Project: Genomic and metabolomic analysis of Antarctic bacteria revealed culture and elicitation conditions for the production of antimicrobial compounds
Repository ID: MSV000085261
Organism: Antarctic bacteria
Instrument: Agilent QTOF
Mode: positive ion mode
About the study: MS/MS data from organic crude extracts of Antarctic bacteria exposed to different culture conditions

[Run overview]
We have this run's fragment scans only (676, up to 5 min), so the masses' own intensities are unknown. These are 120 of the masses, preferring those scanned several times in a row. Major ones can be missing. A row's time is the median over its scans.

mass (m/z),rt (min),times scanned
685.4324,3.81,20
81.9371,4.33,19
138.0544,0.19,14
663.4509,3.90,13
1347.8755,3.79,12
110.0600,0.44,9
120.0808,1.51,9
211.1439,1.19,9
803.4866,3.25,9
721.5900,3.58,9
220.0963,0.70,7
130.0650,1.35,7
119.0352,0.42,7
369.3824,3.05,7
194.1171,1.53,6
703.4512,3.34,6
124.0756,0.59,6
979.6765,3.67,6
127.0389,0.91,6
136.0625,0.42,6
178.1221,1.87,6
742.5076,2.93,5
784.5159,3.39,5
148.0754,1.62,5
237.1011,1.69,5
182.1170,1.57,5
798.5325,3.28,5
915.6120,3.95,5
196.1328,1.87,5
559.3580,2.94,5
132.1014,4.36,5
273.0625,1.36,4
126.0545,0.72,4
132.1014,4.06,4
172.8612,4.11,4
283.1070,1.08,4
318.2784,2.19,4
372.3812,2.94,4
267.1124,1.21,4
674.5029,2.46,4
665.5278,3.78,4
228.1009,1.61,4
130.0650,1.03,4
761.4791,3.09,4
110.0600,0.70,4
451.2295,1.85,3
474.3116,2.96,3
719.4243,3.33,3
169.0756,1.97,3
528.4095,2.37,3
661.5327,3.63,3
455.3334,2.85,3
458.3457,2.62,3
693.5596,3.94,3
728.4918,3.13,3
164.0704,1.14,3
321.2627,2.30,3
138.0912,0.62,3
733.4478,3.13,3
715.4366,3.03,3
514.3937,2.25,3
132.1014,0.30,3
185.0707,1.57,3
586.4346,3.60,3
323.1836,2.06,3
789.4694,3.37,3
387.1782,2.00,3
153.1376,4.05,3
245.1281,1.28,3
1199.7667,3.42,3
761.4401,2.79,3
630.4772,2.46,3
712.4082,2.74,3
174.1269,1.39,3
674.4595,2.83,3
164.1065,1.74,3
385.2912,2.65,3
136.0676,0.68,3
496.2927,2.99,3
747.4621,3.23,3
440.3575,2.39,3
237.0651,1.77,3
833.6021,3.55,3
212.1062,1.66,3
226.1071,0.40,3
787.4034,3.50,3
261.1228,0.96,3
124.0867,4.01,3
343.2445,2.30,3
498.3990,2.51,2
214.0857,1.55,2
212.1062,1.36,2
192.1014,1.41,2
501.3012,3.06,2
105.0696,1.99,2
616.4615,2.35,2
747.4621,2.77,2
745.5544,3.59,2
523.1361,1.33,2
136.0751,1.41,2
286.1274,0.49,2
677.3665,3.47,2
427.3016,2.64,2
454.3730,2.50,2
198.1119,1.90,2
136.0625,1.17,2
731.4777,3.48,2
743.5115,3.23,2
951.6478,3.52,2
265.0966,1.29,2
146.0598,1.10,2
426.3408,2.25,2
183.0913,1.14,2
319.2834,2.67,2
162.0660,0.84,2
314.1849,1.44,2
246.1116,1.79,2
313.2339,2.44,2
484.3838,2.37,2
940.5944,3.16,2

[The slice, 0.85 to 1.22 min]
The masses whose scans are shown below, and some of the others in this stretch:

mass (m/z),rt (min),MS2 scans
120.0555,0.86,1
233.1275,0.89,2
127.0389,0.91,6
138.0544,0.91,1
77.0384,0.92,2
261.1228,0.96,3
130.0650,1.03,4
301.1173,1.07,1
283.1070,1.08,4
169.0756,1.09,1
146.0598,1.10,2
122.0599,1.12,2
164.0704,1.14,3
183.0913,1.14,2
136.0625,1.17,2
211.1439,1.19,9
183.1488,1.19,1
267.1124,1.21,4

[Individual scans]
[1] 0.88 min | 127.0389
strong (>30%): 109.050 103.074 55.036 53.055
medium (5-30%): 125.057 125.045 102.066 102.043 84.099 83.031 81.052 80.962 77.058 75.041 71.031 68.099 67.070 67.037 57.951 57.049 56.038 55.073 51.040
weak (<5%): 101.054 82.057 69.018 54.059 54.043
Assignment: The ion is C6H7O3+. A better scan would help confirm this.

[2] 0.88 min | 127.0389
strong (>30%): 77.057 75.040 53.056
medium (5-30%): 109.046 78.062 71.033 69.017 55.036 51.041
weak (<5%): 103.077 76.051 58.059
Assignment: Ion formula probably C6H7O3+. A better scan would help confirm this. Some main peaks are unassigned, so the spectrum may be mixed.

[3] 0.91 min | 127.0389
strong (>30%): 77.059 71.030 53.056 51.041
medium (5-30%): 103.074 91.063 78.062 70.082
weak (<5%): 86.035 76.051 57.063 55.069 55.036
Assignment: Ion formula probably C6H7O3+. A better scan would help confirm this. Some main peaks are unassigned, so the spectrum may be mixed.

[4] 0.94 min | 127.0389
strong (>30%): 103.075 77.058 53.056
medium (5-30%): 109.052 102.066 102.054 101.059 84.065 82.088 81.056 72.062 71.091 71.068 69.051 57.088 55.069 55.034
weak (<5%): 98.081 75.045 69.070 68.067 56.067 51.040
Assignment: Ion formula probably C6H7O3+. Some main peaks are unassigned, so the spectrum may be mixed.

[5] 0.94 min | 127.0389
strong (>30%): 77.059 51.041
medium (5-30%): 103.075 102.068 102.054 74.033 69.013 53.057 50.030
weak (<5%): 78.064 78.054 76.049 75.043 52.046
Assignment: Ion formula probably C6H7O3+. A better scan would help confirm this. Some main peaks are unassigned, so the spectrum may be mixed.

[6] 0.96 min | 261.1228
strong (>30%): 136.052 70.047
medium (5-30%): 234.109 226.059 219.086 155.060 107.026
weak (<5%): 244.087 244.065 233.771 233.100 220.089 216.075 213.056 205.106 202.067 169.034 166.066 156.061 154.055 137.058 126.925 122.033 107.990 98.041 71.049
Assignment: The ion is C14H17N2O3+. A better scan would help confirm this.

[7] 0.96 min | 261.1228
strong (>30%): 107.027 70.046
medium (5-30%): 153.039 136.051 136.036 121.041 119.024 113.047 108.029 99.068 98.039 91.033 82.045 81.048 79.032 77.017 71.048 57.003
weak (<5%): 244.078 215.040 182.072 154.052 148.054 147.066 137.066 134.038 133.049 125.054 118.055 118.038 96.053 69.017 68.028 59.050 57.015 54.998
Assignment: The ion is C14H17N2O3+. A better scan would help confirm this. Some main peaks are unassigned, so the spectrum may be mixed.

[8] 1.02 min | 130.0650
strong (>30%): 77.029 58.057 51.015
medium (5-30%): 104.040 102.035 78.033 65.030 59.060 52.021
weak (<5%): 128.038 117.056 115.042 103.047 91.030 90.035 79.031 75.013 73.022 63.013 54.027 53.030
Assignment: The ion is C9H8N+. A better scan would help confirm this. Some main peaks are unassigned, so the spectrum may be mixed.

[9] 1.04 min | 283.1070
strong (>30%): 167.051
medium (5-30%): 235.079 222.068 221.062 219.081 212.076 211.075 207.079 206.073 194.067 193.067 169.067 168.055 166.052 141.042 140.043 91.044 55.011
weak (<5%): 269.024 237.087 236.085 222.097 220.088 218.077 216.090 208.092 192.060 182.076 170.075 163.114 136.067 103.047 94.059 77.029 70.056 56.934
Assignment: The ion is C16H15N2O3+. A better scan would help confirm this. Some main peaks are unassigned, so the spectrum may be mixed.

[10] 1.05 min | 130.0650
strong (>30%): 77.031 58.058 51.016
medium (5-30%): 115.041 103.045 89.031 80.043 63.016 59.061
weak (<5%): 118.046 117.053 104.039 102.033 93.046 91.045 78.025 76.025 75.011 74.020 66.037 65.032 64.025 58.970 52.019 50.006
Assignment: The ion is C9H8N+. A better scan would help confirm this. Some main peaks are unassigned, so the spectrum may be mixed.

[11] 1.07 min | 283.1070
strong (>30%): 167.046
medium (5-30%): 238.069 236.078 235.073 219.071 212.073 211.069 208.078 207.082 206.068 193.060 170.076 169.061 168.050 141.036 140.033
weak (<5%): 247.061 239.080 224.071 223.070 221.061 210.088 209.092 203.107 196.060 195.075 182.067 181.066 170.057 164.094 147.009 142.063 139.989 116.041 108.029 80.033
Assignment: C16H15N2O3+; most likely C16H14N2O3 as [M+H]+. No structure assigned. A better scan would help confirm this.
Assigned peaks: 80.033 = CH6NO3+; 140.033 = C6H6NO3+; 167.046 = C7H7N2O3+; 169.061 = C7H9N2O3+; 193.060 = C9H9N2O3+ (loss of C7H6)

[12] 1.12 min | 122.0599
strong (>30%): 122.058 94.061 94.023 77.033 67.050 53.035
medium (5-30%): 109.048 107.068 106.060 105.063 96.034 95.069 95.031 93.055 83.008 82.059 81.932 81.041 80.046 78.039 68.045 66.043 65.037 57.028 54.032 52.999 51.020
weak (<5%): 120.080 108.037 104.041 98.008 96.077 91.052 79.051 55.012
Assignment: Small ions: 54.032 C3H4N+. No formula scored well. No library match.

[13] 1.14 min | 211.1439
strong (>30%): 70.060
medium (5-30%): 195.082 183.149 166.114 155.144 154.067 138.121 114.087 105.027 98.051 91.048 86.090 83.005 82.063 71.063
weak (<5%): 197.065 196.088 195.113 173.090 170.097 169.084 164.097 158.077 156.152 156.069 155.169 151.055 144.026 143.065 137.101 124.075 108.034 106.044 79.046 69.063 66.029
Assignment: Ion formula probably C11H19N2O2+. Some main peaks are unassigned, so the spectrum may be mixed.

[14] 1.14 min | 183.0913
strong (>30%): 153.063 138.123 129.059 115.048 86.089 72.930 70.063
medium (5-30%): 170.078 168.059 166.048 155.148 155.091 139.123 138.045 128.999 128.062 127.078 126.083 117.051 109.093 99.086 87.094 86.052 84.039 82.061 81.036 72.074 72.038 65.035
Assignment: Neutral losses: 3 H2O to 129.059. Small ions: 70.063 C4H8N+. No formula scored well. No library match.

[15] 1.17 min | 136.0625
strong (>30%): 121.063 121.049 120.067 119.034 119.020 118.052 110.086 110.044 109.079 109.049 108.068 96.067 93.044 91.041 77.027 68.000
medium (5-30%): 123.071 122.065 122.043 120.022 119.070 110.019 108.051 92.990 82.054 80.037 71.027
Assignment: Ion formula probably C5H6N5+. A better scan would help confirm this.

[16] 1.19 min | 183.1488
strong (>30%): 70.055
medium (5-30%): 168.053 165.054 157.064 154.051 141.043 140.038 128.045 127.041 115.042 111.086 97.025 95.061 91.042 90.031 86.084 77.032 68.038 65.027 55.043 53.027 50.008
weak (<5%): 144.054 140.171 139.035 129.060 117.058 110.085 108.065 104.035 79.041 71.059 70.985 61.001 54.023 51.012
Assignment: Ion formula probably C10H19N2O+. A better scan would help confirm this. Some main peaks are unassigned, so the spectrum may be mixed.

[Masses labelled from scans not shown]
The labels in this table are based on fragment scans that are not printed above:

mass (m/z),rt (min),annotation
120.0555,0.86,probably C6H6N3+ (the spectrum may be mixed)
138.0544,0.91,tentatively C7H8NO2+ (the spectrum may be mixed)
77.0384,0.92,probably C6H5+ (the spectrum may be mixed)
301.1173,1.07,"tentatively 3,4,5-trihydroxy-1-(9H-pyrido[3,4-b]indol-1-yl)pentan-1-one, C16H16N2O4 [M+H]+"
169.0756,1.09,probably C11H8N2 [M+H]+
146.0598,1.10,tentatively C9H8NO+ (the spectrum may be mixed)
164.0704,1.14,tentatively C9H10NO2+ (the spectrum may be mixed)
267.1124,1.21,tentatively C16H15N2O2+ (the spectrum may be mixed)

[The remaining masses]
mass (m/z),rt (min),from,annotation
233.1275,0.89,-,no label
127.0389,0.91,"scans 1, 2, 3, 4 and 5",probably C6H7O3+
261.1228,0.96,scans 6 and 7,probably C14H17N2O3+
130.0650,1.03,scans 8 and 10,probably C9H8N+ (the spectrum may be mixed)
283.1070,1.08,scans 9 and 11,probably C16H14N2O3 [M+H]+
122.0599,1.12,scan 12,no label
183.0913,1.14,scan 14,no label
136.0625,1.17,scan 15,tentatively C5H6N5+
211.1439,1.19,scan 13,tentatively C11H19N2O2+ (the spectrum may be mixed)
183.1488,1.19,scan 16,tentatively C10H19N2O+ (the spectrum may be mixed)